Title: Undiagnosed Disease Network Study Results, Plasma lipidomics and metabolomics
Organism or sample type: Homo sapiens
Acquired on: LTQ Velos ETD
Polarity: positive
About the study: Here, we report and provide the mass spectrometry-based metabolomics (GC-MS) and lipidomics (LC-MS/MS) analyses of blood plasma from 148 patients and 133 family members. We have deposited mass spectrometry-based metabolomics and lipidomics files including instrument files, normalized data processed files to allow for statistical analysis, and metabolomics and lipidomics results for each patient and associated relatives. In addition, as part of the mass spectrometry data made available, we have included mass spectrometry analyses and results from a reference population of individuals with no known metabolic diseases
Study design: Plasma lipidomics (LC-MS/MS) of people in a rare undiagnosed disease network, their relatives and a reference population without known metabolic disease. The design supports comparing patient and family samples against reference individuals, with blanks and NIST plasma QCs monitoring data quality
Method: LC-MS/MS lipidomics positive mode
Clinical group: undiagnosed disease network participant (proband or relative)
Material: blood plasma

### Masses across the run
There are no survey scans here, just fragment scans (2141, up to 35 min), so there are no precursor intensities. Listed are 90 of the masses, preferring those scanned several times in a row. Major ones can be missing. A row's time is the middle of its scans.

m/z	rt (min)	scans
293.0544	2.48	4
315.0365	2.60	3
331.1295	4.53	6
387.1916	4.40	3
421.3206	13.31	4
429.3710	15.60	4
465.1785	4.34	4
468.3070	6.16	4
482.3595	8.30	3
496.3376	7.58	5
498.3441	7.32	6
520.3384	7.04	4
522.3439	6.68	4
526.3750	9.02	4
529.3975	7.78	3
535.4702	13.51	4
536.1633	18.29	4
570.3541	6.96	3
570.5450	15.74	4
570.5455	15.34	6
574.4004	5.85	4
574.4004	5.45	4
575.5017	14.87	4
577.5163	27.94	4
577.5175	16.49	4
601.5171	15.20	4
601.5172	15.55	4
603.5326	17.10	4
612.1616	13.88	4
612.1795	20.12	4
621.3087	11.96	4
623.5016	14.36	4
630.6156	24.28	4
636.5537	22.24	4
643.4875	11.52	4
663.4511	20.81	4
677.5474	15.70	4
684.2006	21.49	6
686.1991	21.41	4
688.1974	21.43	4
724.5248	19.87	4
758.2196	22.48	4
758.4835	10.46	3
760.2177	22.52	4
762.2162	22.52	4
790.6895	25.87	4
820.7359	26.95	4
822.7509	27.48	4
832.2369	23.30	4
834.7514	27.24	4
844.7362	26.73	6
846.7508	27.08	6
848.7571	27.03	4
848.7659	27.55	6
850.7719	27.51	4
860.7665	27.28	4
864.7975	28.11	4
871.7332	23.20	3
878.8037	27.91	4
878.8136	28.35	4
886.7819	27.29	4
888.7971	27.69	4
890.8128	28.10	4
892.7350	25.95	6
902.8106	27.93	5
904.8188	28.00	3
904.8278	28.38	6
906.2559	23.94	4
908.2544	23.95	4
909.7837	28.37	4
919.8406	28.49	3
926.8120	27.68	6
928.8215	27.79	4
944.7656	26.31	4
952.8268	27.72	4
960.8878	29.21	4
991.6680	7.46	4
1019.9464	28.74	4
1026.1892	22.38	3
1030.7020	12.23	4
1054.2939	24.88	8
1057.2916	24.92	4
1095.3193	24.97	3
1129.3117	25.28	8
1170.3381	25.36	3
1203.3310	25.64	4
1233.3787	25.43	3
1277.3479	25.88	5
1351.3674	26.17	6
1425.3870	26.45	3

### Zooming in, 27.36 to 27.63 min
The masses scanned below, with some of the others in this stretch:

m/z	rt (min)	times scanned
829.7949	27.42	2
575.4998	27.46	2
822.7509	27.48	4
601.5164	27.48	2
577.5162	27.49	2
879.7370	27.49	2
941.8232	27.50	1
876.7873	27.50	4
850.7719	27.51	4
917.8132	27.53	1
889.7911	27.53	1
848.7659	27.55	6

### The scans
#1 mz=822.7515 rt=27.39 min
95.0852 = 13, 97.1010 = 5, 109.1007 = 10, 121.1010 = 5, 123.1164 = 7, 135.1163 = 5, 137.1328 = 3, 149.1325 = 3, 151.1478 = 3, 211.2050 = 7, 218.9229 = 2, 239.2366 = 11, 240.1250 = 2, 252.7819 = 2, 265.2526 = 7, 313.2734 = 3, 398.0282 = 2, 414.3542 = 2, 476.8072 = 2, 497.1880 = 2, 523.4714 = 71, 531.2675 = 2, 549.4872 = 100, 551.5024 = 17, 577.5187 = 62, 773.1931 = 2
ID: Lipid: TG 48:1 (C51H96O6, [M+NH4]+).
Annotated peaks:
- 95.0852: C7H11+
- 97.1010: C7H13+
- 109.1007: C8H13+
- 121.1010: C9H13+
- 123.1164: C9H15+
- 135.1163: C10H15+
- 211.2050: C14H27O+
- 239.2366: C16H31O+
- 265.2526: C18H33O+
- 523.4714: C33H63O4+
- 549.4872: C35H65O4+
- 551.5024: C35H67O4+
- 577.5187: C37H69O4+

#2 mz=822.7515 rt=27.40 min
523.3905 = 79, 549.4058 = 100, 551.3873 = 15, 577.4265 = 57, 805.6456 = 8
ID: Composition C51H100NO6+; not identified further. This scan alone may not settle the call. Much of the strong signal is not assigned to this ion.

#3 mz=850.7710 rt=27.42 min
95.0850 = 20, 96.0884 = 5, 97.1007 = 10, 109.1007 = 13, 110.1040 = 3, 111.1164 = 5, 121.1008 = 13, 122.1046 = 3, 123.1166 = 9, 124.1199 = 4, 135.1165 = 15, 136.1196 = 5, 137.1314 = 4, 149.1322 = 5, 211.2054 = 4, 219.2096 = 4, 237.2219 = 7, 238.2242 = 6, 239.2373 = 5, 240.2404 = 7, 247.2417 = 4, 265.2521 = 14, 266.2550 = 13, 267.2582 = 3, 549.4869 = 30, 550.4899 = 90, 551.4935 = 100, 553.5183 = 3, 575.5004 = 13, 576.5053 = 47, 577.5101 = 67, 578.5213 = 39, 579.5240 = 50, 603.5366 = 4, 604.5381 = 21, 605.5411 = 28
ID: Composition C53H102NO6+; not identified further. What was isolated is the M+2 isotope of that ion.

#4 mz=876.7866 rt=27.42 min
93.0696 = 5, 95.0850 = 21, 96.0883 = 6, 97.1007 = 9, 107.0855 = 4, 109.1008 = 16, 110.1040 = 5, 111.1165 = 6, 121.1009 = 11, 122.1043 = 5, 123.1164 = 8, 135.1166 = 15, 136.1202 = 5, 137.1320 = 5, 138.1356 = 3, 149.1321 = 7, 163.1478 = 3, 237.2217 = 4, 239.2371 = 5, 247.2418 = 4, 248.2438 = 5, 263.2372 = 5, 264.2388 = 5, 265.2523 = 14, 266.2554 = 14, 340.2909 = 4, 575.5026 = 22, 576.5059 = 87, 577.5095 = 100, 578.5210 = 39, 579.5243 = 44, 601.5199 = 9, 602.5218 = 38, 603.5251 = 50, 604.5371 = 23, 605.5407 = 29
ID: Ion formula probably C55H104NO6+. What was isolated is the M+2 isotope of that ion.

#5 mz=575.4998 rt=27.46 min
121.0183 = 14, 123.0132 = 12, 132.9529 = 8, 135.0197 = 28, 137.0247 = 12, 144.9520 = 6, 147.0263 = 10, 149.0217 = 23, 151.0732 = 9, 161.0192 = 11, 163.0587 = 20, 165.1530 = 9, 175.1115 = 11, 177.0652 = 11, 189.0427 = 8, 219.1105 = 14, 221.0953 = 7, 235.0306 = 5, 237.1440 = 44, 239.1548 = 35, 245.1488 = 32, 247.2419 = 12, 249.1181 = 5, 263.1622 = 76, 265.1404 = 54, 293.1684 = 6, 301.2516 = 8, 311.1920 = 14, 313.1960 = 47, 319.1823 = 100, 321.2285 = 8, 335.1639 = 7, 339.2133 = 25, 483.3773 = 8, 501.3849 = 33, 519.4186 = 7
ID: Composition C37H67O4+; not identified further. This scan alone may not settle the call. Much of the strong signal is not assigned to this ion.

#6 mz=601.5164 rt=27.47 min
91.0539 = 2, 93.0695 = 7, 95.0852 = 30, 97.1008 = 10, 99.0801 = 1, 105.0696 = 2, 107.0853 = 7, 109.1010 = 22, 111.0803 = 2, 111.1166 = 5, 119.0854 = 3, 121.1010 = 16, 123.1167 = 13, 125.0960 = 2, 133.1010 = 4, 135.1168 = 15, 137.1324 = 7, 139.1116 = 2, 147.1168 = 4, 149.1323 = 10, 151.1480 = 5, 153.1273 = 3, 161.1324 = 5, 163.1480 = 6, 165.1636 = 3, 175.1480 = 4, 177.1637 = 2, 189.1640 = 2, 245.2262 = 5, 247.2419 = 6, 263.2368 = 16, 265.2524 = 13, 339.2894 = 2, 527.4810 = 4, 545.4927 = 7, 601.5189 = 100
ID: Ion formula probably C39H69O4+.
Annotated peaks:
- 91.0539: C7H7+
- 93.0695: C7H9+
- 95.0852: C7H11+
- 97.1008: C7H13+
- 99.0801: C6H11O+
- 105.0696: C8H9+
- 107.0853: C8H11+
- 109.1010: C8H13+
- 111.0803: C7H11O+
- 111.1166: C8H15+
- 119.0854: C9H11+
- 121.1010: C9H13+
- 123.1167: C9H15+
- 125.0960: C8H13O+
- 133.1010: C10H13+
- 135.1168: C10H15+
- 137.1324: C10H17+
- 139.1116: C9H15O+
- 147.1168: C11H15+
- 149.1323: C11H17+
- 151.1480: C11H19+
- 153.1273: C10H17O+
- 161.1324: C12H17+
- 163.1480: C12H19+
- 165.1636: C12H21+
- 175.1480: C13H19+
- 177.1637: C13H21+
- 189.1640: C14H21+
- 245.2262: C18H29+
- 247.2419: C18H31+
- 263.2368: C18H31O+
- 265.2524: C18H33O+
- 339.2894: C21H39O3+
- 527.4810: C36H63O2+ (C3H6O2 lost)
- 545.4927: C36H65O3+ (C3H4O lost)
- 601.5189: C39H69O4+ precursor

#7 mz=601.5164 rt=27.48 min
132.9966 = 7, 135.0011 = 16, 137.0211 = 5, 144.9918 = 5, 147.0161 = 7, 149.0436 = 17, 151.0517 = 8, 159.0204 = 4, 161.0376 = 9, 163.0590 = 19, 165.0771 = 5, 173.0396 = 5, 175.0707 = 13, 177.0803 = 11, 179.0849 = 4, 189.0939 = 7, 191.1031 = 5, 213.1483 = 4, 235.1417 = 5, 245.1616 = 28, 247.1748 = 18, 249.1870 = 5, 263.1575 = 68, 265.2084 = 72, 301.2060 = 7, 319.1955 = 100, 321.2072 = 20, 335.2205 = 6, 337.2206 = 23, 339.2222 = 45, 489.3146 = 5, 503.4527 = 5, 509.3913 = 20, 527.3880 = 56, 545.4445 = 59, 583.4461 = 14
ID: Ion formula probably C39H69O4+. This scan alone may not settle the call. Much of the strong signal is not assigned to this ion.

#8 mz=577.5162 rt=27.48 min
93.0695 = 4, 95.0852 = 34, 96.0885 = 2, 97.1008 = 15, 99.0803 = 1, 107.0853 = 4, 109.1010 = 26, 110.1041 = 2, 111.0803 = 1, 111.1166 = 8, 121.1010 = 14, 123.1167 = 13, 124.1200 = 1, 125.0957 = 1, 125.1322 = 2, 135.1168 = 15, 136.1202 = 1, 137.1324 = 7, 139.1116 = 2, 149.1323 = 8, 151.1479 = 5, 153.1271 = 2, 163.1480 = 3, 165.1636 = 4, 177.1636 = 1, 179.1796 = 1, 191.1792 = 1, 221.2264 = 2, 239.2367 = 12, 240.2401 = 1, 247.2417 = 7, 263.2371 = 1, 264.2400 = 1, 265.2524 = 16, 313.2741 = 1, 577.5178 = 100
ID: Composition C37H69O4+; not identified further.
Annotated peaks:
- 93.0695: C7H9+
- 95.0852: C7H11+
- 97.1008: C7H13+
- 107.0853: C8H11+
- 109.1010: C8H13+
- 111.1166: C8H15+
- 121.1010: C9H13+
- 123.1167: C9H15+
- 125.1322: C9H17+
- 135.1168: C10H15+
- 137.1324: C10H17+
- 139.1116: C9H15O+
- 149.1323: C11H17+
- 151.1479: C11H19+
- 153.1271: C10H17O+
- 163.1480: C12H19+
- 165.1636: C12H21+
- 177.1636: C13H21+
- 221.2264: C16H29+
- 239.2367: C16H31O+
- 247.2417: C18H31+
- 263.2371: C18H31O+
- 265.2524: C18H33O+
- 577.5178: C37H69O4+ precursor

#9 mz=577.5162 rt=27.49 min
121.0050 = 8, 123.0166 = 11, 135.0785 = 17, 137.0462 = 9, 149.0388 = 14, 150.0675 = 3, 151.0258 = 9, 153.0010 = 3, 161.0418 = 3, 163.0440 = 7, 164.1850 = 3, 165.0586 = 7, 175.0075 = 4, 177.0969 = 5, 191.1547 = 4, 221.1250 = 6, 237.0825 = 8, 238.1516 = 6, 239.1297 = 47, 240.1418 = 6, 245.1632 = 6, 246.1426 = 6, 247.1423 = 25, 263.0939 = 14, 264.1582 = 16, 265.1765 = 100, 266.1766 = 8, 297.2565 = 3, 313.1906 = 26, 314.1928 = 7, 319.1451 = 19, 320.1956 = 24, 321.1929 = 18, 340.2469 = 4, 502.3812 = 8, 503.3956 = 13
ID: Composition C37H69O4+; not identified further. This scan alone may not settle the call. Much of the strong signal is not assigned to this ion.

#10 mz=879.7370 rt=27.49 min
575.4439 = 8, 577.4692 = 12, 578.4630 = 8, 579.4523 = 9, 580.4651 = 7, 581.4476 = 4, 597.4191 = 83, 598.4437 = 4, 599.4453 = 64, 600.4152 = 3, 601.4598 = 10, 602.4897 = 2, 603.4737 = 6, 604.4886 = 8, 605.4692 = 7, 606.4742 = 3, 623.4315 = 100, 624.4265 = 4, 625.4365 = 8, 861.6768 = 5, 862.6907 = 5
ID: Composition C55H100NaO6+; not identified further. This scan alone may not settle the call. Much of the strong signal is not assigned to this ion.

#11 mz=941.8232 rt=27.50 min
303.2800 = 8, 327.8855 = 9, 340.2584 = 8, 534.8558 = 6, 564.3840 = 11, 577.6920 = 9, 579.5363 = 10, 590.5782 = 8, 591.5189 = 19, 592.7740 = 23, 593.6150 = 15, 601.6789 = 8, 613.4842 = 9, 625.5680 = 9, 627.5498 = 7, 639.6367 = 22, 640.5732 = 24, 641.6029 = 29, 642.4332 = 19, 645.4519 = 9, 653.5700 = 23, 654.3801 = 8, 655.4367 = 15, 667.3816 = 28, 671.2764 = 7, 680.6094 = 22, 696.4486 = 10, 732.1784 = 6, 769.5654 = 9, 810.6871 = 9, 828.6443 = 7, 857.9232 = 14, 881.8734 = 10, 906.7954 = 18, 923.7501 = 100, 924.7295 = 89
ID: Ion formula probably C59H109N2O6+. This ion alone may not settle the call.

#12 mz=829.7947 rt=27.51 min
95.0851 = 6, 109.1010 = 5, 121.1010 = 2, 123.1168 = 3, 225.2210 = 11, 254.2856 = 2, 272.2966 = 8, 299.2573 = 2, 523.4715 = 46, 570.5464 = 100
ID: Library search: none. No confident formula. Small ions: 109.1010 C8H13+, 95.0851 C7H11+.

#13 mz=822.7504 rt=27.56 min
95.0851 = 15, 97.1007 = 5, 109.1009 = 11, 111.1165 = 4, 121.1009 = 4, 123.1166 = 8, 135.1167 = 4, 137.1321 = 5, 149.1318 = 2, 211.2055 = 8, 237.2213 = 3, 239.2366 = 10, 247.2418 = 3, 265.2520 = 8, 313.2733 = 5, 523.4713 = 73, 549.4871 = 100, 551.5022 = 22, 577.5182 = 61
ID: Lipid: TG 48:1 (C51H96O6, [M+NH4]+). Sum composition; the individual chains are not resolved.
Annotated peaks:
- 95.0851: C7H11+
- 97.1007: C7H13+
- 109.1009: C8H13+
- 111.1165: C8H15+
- 121.1009: C9H13+
- 123.1166: C9H15+
- 135.1167: C10H15+
- 137.1321: C10H17+
- 211.2055: C14H27O+
- 239.2366: C16H31O+
- 265.2520: C18H33O+
- 313.2733: C19H37O3+
- 523.4713: C33H63O4+
- 549.4871: C35H65O4+
- 551.5022: C35H67O4+
- 577.5182: C37H69O4+

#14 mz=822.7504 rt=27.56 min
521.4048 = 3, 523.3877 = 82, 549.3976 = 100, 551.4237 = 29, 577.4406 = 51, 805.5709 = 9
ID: Composition C51H100NO6+; not identified further. This scan alone may not settle the call. Much of the strong signal is not assigned to this ion.

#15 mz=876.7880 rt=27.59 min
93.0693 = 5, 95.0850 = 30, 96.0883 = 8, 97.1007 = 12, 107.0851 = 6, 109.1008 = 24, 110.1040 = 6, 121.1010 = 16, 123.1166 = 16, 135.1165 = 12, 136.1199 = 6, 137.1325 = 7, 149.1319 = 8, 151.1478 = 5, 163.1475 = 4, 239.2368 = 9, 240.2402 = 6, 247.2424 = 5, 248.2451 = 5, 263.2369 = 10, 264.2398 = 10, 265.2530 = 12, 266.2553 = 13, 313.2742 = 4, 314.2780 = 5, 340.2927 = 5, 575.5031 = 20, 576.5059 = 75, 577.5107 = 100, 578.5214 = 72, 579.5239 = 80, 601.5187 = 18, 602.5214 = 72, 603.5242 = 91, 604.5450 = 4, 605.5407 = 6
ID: Ion formula probably C55H104NO6+. What was isolated is the M+2 isotope of that ion.

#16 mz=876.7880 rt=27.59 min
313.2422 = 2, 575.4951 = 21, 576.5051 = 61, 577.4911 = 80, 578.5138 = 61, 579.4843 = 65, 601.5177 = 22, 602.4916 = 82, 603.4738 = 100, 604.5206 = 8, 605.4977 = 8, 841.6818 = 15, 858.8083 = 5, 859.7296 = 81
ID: Ion formula probably C55H104NO6+. What was isolated is the M+2 isotope of that ion.

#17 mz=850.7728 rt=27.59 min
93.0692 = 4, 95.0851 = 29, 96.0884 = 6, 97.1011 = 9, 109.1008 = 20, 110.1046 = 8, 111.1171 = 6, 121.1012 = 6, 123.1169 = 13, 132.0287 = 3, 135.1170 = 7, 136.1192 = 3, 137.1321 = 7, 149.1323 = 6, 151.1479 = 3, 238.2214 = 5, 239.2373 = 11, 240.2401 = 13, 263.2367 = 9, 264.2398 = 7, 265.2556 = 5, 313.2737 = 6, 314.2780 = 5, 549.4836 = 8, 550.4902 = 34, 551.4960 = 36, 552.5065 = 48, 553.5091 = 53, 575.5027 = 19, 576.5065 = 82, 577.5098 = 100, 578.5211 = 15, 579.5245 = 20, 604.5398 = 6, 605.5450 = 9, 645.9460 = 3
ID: Composition C53H102NO6+; not identified further. What was isolated is the M+2 isotope of that ion.

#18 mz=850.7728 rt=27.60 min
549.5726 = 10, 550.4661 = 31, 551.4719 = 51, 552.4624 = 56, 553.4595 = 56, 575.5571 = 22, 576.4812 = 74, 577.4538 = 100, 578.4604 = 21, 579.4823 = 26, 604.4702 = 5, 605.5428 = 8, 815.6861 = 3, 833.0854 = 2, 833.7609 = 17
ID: Ion formula probably C53H102NO6+. What was isolated is the M+2 isotope of that ion.

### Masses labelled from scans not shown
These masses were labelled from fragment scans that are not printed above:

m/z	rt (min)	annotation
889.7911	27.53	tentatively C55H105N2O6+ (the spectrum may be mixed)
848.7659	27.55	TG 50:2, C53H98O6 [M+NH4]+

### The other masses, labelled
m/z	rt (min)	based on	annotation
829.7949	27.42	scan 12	no label
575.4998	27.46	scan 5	probably C37H67O4+ (the spectrum may be mixed)
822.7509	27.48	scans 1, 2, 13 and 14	TG 48:1, C51H96O6 [M+NH4]+
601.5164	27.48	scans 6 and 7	tentatively C39H69O4+
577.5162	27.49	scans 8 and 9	C37H69O4+
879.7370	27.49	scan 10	probably C55H100NaO6+ (the spectrum may be mixed)
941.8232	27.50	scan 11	tentatively C59H109N2O6+
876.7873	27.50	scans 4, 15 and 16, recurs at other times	perhaps an isotope peak of C55H104NO6+ (perhaps background, or a peak's tail)
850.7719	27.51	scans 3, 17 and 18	perhaps an isotope peak of C53H102NO6+
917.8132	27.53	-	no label